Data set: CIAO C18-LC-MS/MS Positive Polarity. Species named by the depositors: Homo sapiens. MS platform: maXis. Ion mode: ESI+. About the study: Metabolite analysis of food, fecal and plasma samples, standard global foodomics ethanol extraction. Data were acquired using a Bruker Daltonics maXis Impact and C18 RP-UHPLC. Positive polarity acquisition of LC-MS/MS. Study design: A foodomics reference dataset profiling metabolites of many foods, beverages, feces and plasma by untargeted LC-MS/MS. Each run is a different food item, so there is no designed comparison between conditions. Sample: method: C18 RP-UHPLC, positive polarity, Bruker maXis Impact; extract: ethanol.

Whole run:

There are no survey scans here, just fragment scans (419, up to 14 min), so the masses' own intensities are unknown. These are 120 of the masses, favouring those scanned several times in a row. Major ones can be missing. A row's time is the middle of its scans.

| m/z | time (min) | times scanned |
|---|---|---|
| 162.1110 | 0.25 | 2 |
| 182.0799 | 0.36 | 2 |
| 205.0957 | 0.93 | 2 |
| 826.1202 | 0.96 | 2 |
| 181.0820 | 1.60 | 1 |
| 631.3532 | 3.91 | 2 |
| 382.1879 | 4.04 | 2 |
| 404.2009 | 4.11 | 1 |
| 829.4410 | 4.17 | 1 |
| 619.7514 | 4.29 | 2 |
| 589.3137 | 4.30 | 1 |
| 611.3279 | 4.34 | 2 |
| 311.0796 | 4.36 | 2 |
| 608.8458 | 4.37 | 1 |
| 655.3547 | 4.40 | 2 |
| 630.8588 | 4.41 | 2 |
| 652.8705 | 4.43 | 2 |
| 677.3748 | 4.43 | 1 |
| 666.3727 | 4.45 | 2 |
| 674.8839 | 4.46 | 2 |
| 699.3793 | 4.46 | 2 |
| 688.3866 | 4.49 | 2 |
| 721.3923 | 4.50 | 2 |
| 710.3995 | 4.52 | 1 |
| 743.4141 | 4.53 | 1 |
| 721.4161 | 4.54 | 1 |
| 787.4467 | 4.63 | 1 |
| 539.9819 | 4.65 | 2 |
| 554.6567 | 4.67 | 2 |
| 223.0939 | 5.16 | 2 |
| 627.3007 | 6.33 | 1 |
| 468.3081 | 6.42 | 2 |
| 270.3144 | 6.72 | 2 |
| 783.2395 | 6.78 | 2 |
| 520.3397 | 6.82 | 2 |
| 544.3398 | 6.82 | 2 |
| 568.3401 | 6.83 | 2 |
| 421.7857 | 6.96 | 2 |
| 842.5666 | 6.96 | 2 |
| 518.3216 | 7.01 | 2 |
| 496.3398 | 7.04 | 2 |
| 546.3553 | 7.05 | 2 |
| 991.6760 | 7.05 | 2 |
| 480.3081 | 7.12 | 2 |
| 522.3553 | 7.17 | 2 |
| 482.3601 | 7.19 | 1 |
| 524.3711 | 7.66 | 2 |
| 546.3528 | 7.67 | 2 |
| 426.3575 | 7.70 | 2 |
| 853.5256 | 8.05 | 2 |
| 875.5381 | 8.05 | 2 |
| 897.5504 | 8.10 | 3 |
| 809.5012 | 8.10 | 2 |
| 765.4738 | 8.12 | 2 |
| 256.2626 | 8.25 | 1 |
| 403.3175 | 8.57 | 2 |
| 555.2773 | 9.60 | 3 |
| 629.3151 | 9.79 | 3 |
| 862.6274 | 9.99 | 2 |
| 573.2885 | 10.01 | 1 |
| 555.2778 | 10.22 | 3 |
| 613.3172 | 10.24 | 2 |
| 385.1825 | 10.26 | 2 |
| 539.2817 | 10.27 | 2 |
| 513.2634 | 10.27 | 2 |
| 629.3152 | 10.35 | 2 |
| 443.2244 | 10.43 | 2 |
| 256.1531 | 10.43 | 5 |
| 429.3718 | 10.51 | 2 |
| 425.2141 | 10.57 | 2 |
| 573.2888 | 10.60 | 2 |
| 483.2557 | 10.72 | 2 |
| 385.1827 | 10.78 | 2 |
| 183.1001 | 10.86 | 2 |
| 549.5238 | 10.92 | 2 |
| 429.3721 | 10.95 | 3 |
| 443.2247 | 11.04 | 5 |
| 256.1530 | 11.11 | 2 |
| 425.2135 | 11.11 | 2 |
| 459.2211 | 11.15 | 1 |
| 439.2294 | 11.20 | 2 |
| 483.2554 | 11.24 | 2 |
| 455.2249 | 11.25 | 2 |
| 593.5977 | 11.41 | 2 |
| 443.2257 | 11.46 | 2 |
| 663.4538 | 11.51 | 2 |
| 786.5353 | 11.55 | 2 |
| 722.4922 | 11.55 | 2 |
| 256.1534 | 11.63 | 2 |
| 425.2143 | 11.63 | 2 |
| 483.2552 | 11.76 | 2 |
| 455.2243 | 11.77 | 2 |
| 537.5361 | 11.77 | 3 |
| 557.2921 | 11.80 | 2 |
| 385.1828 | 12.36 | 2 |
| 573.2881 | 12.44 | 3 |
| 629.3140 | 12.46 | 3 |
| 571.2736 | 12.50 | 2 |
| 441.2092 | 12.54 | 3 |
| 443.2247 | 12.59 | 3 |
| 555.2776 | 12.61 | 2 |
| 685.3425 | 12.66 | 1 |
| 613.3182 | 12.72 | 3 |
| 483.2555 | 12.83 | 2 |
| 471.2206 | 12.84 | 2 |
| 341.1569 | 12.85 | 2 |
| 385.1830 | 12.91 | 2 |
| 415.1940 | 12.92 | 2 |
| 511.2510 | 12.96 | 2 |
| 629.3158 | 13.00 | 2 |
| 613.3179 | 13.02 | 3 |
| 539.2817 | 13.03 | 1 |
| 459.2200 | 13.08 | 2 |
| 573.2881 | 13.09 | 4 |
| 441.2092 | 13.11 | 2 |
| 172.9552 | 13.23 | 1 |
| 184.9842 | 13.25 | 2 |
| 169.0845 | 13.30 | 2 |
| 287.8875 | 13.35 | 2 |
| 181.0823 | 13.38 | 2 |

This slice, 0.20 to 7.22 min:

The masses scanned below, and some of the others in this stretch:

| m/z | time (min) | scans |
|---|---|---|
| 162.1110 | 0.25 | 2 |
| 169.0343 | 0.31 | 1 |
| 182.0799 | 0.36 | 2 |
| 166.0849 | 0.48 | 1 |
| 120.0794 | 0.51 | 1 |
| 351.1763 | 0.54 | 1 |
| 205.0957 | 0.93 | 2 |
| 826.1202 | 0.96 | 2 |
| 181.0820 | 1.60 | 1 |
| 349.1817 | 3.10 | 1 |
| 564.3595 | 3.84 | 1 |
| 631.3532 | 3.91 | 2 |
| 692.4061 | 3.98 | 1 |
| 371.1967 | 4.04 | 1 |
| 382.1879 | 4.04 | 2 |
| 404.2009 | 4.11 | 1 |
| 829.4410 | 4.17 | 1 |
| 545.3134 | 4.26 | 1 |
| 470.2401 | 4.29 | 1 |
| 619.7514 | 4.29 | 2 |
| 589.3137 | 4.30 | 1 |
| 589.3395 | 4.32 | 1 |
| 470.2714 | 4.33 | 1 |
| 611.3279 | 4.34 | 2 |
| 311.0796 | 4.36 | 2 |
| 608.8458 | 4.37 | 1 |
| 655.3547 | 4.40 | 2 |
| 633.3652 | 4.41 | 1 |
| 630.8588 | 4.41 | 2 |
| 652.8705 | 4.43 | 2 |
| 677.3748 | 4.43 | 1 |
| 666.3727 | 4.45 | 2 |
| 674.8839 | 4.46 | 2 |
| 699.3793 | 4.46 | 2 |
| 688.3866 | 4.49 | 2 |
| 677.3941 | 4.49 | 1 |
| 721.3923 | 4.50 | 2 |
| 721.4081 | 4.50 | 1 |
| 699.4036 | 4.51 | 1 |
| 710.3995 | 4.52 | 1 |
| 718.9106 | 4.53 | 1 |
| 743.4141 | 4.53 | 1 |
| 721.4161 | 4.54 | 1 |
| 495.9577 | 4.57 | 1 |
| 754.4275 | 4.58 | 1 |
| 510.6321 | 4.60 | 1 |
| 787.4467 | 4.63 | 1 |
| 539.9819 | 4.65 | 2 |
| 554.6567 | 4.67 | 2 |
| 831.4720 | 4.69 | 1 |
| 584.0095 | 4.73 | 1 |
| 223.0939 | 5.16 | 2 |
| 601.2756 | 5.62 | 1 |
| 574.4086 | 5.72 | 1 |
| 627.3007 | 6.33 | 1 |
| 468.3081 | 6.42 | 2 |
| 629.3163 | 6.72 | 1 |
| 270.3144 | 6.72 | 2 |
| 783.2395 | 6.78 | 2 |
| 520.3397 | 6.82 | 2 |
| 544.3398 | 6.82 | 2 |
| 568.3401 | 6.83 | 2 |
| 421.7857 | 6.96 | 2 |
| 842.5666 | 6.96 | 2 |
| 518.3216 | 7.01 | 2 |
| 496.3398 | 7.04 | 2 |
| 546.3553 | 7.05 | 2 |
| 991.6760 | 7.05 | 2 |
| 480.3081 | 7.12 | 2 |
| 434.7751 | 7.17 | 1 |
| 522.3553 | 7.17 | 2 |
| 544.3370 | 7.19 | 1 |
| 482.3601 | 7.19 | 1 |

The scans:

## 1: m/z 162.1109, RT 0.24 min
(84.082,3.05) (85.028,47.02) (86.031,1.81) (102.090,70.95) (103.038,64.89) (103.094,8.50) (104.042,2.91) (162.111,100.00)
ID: Losses from the precursor: C3H9N to 103.038. By mass alone: 103.038 C4H7O3+. No formula scored well. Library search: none.

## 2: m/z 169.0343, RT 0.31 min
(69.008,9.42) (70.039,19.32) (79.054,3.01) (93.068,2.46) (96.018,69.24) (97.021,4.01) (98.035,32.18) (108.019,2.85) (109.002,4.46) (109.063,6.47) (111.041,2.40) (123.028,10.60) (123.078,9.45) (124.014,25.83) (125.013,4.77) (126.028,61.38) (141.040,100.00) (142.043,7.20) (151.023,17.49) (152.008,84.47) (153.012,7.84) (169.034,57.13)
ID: Likely Uric acid, O=c1[nH]c(=O)c2[nH]c(O)nc2[nH]1 (C5H4N4O3, [M+H]+). Likely class: Imidazopyrimidines.
Assigned peaks: 69.008: C2HN2O+ (C3H4N2O2 lost) | 96.018: C3H2N3O+ (C2H3NO2 lost) | 98.035: C3H4N3O+ (C2HNO2 lost) | 109.002: C4HN2O2+ (CH4N2O lost) | 124.014: C4H2N3O2+ (CH3NO lost) | 126.028: C4H4N3O2+ (HNCO lost) | 141.040: C4H5N4O2+ (CO lost) | 151.023: C5H3N4O2+ (H2O lost) | 169.034: precursor
Chance of each structure for C5H4N4O3 [M+H]+: 0.86 Uric acid, O=c1[nH]c(=O)c2[nH]c(O)nc2[nH]1 | 0.04 2,4-dihydro-1H-pyrazolo[4,3-d]pyrimidine-3,5,7-trione, O=c1[nH]c(=O)c2[nH][nH]c(=O)c2[nH]1 | 0.10 other

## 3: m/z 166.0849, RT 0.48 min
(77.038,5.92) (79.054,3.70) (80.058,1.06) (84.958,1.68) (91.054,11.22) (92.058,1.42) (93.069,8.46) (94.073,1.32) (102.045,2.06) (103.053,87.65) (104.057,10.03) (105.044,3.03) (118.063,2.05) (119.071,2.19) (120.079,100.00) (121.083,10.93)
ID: Tentatively Phenylalanine, NC(Cc1ccccc1)C(=O)O (C9H11NO2, [M+H]+).
Assigned peaks: 77.038: C6H5+ (C3H7NO2 lost) | 91.054: C7H7+ (C2H5NO2 lost) | 93.069: C7H9+ (C2H3NO2 lost) | 103.053: C8H7+ (CH5NO2 lost) | 120.079: C8H10N+ (CH2O2 lost)
Chance of each structure for C9H11NO2 [M+H]+: 0.67 Phenylalanine, NC(Cc1ccccc1)C(=O)O | 0.33 other

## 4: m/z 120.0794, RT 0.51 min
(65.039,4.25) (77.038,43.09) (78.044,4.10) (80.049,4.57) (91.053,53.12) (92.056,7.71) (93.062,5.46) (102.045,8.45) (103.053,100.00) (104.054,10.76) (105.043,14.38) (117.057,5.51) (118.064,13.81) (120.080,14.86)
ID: Losses from the precursor: NH3 to 103.053. By mass alone: 118.064 C8H8N+, 103.053 C8H7+, 91.053 C7H7+, 77.038 C6H5+. Commonly read as 91.053 (benzyl or tropylium), though other structures fit. No formula scored well. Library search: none.

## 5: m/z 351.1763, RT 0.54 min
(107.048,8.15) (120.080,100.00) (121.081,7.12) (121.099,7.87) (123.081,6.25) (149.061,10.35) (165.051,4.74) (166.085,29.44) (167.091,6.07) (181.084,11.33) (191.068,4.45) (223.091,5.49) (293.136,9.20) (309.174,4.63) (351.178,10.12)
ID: Formula candidates: C14H27N2O8+, score 0.51. Assuming C14H27N2O8+: fragments: 191.068 C11H11O3+, 166.085 C9H12NO2+, 121.099 C9H13+, 120.080 C8H10N+, 107.048 C7H7O+. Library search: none.

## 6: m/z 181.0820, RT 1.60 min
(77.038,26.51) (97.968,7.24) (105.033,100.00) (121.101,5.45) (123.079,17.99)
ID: No formula scored well. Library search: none.

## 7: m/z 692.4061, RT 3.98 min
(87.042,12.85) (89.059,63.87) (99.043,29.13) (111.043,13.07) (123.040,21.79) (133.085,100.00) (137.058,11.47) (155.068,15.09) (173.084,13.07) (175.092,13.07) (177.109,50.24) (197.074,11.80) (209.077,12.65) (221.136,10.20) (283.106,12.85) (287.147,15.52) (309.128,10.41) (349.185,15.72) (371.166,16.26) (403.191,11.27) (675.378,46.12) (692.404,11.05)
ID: Tentative composition C30H62NO16+. This ion alone may not settle the call.
Assigned peaks: 87.042: C4H7O2+ | 89.059: C4H9O2+ | 99.043: C5H7O2+ | 111.043: C6H7O2+ | 133.085: C6H13O3+ | 155.068: C8H11O3+ | 221.136: C10H21O5+ | 287.147: C14H23O6+ | 349.185: C19H27NO5+• | 371.166: C18H27O8+ | 692.404: precursor

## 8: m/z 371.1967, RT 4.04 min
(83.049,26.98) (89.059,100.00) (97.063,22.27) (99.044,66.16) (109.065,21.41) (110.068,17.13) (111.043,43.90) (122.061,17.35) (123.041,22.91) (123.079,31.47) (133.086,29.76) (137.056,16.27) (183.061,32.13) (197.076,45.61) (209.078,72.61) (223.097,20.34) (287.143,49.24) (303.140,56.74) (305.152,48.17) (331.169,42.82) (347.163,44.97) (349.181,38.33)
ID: Tentative composition C21H27N2O4+. This ion alone may not settle the call.

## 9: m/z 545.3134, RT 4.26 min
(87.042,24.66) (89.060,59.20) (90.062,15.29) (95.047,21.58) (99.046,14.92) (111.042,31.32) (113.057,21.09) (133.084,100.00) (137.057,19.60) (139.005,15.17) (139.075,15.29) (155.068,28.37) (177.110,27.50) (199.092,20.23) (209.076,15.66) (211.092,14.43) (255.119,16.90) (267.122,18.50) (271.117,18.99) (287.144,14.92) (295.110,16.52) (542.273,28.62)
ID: Tentative composition C24H49O13+. A better scan would help confirm this.

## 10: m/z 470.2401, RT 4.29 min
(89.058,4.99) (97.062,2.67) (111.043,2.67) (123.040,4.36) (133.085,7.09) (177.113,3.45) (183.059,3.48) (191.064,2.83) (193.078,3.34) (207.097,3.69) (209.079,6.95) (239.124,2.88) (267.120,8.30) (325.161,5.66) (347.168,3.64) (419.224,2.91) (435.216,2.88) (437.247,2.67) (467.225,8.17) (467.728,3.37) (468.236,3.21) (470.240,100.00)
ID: By mass alone: 133.085 C6H13O3+, 89.058 C4H9O2+. Commonly read as 133.085 (polyethylene glycol unit), 89.058 (polyethylene glycol unit), though other structures fit. No formula scored well. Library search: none.

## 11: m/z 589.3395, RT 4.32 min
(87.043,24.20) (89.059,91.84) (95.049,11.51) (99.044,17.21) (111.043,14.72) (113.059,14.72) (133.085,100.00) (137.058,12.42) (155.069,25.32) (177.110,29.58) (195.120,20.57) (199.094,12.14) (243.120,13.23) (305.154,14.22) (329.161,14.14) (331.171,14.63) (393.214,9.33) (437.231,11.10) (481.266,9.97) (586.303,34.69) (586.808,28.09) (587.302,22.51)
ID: By mass alone: 155.069 C8H11O3+, 133.085 C6H13O3+, 113.059 C6H9O2+, 111.043 C6H7O2+, 99.044 C5H7O2+, 89.059 C4H9O2+, 87.043 C4H7O2+. Commonly read as 133.085 (polyethylene glycol unit), 89.059 (polyethylene glycol unit), though other structures fit. No formula scored well. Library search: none.

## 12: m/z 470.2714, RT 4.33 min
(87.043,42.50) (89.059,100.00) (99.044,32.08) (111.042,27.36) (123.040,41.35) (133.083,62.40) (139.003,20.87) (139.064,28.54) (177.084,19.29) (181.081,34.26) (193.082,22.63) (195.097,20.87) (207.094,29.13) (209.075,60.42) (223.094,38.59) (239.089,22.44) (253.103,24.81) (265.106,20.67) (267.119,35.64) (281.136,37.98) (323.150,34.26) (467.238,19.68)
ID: By mass alone: 89.059 C4H9O2+, 87.043 C4H7O2+. Commonly read as 89.059 (polyethylene glycol unit), though other structures fit. No formula scored well. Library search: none.

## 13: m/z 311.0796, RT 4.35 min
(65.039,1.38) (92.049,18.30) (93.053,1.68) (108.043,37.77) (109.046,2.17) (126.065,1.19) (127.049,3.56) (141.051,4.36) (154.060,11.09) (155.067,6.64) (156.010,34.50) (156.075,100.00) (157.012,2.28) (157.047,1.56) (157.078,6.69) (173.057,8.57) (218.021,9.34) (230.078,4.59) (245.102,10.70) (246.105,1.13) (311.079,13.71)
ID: Likely Sulfadimethoxine, COc1cc(NS(=O)(=O)c2ccc(N)cc2)nc(OC)n1 (C12H14N4O4S, [M+H]+).
Assigned peaks: 92.049: C6H6N+ (piece *c1ccc(N)cc1) | 108.043: C6H6NO+ | 154.060: C6H8N3O2+ (piece *Nc1cc(OC)nc(OC)n1) | 156.010: C6H6NO2S+ (piece *S(=O)(=O)c1ccc(N)cc1) | 156.075: C6H10N3O2+ (piece *Nc1cc(OC)nc(OC)n1) | 218.021: C6H8N3O4S+ (piece *S(=O)(=O)Nc1cc(OC)nc(OC)n1) | 245.102: C12H13N4O2+ (H2O2S lost) | 311.079: precursor
Chance of each structure for C12H14N4O4S [M+H]+: 0.79 Sulfadimethoxine, COc1cc(NS(=O)(=O)c2ccc(N)cc2)nc(OC)n1 | 0.09 sulphamoprine, COc1cc(OC)nc(NS(=O)(=O)c2ccc(N)cc2)n1 | 0.05 Sulfadoxine, COc1ncnc(NS(=O)(=O)c2ccc(N)cc2)c1OC | 0.07 other

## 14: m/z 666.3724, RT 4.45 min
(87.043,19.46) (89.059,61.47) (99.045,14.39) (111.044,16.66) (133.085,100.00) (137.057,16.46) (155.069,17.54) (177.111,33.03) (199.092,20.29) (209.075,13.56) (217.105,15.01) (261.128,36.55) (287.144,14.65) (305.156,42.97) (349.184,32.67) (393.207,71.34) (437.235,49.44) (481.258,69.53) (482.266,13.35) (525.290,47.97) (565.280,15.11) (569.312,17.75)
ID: By mass alone: 155.069 C8H11O3+, 133.085 C6H13O3+, 111.044 C6H7O2+, 89.059 C4H9O2+, 87.043 C4H7O2+. Commonly read as 133.085 (polyethylene glycol unit), 89.059 (polyethylene glycol unit), though other structures fit. No formula scored well. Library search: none.

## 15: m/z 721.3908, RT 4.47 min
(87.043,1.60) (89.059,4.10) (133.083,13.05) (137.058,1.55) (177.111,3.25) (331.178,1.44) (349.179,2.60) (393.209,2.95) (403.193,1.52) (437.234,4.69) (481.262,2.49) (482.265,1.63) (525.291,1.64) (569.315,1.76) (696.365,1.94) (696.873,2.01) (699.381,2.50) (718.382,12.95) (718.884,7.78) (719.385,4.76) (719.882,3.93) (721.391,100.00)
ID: By mass alone: 89.059 C4H9O2+, 87.043 C4H7O2+. Commonly read as 89.059 (polyethylene glycol unit), though other structures fit. No formula scored well. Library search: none.

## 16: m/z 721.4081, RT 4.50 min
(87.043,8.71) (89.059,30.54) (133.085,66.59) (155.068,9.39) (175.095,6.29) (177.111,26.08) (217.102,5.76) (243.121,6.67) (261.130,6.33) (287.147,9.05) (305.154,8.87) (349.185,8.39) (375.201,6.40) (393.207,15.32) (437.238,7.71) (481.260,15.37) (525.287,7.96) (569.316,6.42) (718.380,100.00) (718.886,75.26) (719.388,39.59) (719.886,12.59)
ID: By mass alone: 89.059 C4H9O2+, 87.043 C4H7O2+. Commonly read as 89.059 (polyethylene glycol unit), though other structures fit. No formula scored well. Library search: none.

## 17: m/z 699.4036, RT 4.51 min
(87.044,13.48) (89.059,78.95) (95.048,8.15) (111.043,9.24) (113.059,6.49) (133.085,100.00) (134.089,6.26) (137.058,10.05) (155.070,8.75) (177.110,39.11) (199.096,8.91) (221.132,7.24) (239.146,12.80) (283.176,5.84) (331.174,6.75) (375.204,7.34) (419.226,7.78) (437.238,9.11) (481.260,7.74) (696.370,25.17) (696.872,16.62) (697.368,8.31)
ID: By mass alone: 155.070 C8H11O3+, 113.059 C6H9O2+, 89.059 C4H9O2+, 87.044 C4H7O2+. Commonly read as 89.059 (polyethylene glycol unit), though other structures fit. No formula scored well. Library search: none.

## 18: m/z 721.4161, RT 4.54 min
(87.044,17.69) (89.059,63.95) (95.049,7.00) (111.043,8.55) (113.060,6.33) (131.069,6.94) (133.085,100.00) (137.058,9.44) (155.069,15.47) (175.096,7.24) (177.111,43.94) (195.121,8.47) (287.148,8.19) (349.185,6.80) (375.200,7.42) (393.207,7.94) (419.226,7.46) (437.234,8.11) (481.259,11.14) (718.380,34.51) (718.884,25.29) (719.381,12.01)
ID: By mass alone: 111.043 C6H7O2+, 95.049 C6H7O+, 89.059 C4H9O2+, 87.044 C4H7O2+. Commonly read as 89.059 (polyethylene glycol unit), though other structures fit. No formula scored well. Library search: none.

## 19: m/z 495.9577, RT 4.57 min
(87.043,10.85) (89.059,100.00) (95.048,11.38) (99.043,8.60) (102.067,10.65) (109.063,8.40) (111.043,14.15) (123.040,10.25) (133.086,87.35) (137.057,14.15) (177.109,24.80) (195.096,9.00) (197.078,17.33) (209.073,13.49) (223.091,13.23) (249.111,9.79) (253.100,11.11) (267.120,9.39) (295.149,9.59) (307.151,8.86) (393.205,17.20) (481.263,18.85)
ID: By mass alone: 89.059 C4H9O2+, 87.043 C4H7O2+. Commonly read as 89.059 (polyethylene glycol unit), though other structures fit. No formula scored well. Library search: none.

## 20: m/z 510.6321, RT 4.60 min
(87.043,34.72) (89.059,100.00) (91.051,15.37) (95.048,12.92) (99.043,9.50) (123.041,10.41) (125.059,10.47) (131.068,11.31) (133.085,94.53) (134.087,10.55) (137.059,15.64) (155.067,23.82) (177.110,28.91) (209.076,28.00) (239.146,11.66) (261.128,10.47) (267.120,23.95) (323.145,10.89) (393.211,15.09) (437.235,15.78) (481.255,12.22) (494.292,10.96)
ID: By mass alone: 125.059 C7H9O2+, 99.043 C5H7O2+, 89.059 C4H9O2+, 87.043 C4H7O2+. Commonly read as 89.059 (polyethylene glycol unit), though other structures fit. No formula scored well. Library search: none.

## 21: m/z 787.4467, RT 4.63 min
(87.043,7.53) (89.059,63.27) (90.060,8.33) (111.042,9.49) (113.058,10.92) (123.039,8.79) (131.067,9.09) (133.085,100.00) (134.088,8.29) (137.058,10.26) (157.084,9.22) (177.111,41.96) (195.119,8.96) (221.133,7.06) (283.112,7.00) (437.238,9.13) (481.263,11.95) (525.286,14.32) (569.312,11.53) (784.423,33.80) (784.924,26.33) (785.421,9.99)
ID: By mass alone: 89.059 C4H9O2+, 87.043 C4H7O2+. Commonly read as 89.059 (polyethylene glycol unit), though other structures fit. No formula scored well. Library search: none.

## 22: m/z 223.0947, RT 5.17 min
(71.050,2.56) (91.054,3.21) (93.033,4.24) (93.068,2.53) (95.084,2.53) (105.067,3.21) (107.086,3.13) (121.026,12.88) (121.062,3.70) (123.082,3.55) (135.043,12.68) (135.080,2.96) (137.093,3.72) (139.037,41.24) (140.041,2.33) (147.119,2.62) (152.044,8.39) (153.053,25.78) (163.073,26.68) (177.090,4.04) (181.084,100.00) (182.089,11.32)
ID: Composition C12H15O4+; not identified further.
Assigned peaks: 93.033: C6H5O+ (C6H10O3 lost) | 135.043: C8H7O2+ (C4H8O2 lost) | 139.037: C7H7O3+ (C5H8O lost) | 153.053: C8H9O3+ (C4H6O lost) | 163.073: C10H11O2+ (C2H4O2 lost) | 177.090: C11H13O2+ (CH2O2 lost)

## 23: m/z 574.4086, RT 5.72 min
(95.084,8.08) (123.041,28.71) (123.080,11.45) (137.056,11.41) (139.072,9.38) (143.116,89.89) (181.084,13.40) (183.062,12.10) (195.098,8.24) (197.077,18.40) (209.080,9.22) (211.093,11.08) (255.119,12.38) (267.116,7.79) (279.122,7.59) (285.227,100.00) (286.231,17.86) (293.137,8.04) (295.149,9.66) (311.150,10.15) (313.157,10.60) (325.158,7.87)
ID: By mass alone: 95.084 C7H11+. No formula scored well. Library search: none.

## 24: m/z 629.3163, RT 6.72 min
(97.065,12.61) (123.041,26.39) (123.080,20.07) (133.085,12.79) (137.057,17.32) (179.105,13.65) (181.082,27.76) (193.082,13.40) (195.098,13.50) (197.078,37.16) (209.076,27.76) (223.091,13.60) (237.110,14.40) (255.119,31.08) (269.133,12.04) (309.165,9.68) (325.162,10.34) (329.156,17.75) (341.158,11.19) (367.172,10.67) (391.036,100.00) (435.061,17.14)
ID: By mass alone: 133.085 C6H13O3+. No formula scored well. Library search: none.

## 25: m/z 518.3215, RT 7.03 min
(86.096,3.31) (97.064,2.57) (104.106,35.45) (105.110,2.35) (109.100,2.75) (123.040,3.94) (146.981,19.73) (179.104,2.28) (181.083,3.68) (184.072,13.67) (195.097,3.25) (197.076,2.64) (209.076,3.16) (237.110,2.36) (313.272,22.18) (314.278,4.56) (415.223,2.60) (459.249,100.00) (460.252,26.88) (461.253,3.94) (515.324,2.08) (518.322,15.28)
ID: Composition C24H50NNaO7P+; not identified further.

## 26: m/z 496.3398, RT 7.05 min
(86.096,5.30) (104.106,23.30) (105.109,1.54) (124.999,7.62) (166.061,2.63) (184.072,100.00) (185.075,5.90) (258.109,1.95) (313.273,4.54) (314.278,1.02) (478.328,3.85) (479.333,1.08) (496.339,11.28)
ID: Level 3: LPC 16:0 | C24H50NO7P | [M+H]+. The spectrum gives chain length, not branching or attachment site.
Assigned peaks: 86.096: C5H12N+ | 104.106: C5H14NO+ | 124.999: C2H6O4P+ | 184.072: C5H15NO4P+ | 496.339: precursor

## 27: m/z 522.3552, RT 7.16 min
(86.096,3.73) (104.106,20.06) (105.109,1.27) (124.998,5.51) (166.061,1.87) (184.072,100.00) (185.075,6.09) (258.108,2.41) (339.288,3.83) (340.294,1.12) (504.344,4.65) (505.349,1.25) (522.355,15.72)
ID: lysophosphatidylcholine; LPC 18:1; C26H52NO7P; [M+H]+.
Assigned peaks: 104.106: C5H14NO+ | 124.998: C2H6O4P+ | 184.072: C5H15NO4P+ | 522.355: precursor

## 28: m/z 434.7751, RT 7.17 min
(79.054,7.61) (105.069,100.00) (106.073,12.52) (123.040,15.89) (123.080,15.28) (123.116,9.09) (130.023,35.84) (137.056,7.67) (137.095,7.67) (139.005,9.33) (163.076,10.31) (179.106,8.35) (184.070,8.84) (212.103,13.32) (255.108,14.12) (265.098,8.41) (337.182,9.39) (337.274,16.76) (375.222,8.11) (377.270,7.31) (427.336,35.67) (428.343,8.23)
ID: By mass alone: 123.116 C9H15+, 105.069 C8H9+, 79.054 C6H7+. No formula scored well. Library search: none.

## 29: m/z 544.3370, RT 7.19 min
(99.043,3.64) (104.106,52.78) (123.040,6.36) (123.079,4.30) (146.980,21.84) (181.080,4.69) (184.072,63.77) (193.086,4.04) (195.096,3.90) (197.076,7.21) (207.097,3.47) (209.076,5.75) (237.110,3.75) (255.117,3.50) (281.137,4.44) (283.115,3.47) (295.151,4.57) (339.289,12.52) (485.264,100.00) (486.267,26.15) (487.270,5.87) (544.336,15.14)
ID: Comes out with scan 27, and together they fit one molecule, C26H52NO7P, as [M+H]+ there and [M+Na]+ here. The ion is then C26H52NNaO7P+.
Assigned peaks: 104.106: C5H14NO+ | 146.980: C2H5NaO4P+ | 339.289: C24H37N+• | 544.336: precursor

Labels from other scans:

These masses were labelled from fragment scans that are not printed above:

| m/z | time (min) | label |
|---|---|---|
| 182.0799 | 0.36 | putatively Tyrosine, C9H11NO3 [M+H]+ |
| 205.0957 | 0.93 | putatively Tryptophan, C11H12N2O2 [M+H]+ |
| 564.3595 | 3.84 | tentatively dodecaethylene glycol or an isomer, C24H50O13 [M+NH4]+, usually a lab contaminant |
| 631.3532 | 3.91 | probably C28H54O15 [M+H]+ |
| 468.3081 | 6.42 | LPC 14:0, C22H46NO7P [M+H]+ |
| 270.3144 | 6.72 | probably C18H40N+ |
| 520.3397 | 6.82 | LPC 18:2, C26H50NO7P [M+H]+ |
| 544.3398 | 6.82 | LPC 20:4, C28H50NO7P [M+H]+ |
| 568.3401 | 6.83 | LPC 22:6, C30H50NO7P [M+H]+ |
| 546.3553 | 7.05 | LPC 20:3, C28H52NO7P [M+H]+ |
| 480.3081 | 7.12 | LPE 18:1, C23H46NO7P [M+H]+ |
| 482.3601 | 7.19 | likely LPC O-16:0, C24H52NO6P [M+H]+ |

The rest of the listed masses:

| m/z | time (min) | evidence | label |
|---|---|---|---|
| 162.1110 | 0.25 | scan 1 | unknown |
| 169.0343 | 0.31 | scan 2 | likely Uric acid, C5H4N4O3 [M+H]+ |
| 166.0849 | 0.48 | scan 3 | tentatively Phenylalanine, C9H11NO2 [M+H]+ |
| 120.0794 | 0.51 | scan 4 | unknown |
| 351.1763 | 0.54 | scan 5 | unknown |
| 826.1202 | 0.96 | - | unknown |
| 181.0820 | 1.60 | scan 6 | unknown |
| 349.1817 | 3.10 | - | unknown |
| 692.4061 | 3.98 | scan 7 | tentatively C30H62NO16+ |
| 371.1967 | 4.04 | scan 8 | tentatively C21H27N2O4+ |
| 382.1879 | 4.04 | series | probably an ethoxylated polymer, in a series with steps of C2H4O |
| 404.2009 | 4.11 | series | probably an ethoxylated polymer, in a series with steps of C2H4O |
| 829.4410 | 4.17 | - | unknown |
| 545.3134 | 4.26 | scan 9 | tentatively C24H49O13+ |
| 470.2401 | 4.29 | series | probably an ethoxylated polymer, in a series with steps of C2H4O |
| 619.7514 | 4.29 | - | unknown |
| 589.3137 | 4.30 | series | probably an ethoxylated polymer, in a series with steps of C2H4O |
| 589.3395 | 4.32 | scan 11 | unknown |
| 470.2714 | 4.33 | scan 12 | unknown |
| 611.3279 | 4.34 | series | probably an ethoxylated polymer, in a series with steps of C2H4O |
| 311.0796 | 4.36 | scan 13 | likely Sulfadimethoxine, C12H14N4O4S [M+H]+, often an added standard |
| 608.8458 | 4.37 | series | probably an ethoxylated polymer, in a series with steps of C2H4O |
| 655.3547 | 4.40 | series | probably an ethoxylated polymer, in a series with steps of C2H4O |
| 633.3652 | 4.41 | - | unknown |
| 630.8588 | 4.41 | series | probably an ethoxylated polymer, in a series with steps of C2H4O |
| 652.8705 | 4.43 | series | probably an ethoxylated polymer, in a series with steps of C2H4O |
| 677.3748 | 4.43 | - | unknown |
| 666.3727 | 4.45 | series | probably an ethoxylated polymer, in a series with steps of C2H4O |
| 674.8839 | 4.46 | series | probably an ethoxylated polymer, in a series with steps of C2H4O |
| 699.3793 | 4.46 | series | probably an ethoxylated polymer, in a series with steps of C2H4O |
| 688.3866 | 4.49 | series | probably an ethoxylated polymer, in a series with steps of C2H4O |
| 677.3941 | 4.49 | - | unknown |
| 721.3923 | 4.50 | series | probably an ethoxylated polymer, in a series with steps of C2H4O |
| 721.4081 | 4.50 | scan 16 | unknown |
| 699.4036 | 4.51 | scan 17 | unknown |
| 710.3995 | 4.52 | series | probably an ethoxylated polymer, in a series with steps of C2H4O |
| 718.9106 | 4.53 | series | probably an ethoxylated polymer, in a series with steps of C2H4O |
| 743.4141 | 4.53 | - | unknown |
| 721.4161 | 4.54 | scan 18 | unknown |
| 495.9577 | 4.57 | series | probably an ethoxylated polymer, in a series with steps of C2H4O |
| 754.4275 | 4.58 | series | probably an ethoxylated polymer, in a series with steps of C2H4O |
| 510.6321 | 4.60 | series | probably an ethoxylated polymer, in a series with steps of C2H4O |
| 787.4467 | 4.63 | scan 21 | unknown |
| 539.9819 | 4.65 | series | probably an ethoxylated polymer, in a series with steps of C2H4O |
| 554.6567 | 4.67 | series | probably an ethoxylated polymer, in a series with steps of C2H4O |
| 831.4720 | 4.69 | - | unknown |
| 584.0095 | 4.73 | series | probably an ethoxylated polymer, in a series with steps of C2H4O |
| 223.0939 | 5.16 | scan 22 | C12H15O4+ |
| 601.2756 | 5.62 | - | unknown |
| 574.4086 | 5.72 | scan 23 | unknown |
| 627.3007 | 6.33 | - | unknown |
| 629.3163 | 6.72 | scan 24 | unknown |
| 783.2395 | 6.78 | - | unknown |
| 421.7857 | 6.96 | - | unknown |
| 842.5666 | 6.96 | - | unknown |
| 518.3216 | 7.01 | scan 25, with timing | probably [M+Na]+ of the molecule that gives 496.3398 (LPC 16:0) |
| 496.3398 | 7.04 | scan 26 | LPC 16:0, C24H50NO7P [M+H]+ |
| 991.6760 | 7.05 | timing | probably [2M+H]+ of the molecule that gives 496.3398 (LPC 16:0) |
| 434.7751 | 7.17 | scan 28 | unknown |
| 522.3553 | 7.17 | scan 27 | LPC 18:1, C26H52NO7P [M+H]+ |
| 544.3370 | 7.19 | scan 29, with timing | probably [M+Na]+ of the molecule that gives 522.3553 (LPC 18:1) |

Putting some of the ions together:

- At 7.04 min, 3 masses probably come from one molecule, LPC 16:0 (C24H50NO7P): 496.3398 [M+H]+, 518.3216 [M+Na]+ and 991.6760 [2M+H]+.
- At 7.17 min, 2 masses probably come from one molecule, LPC 18:1 (C26H52NO7P): 522.3553 [M+H]+ and 544.3370 [M+Na]+.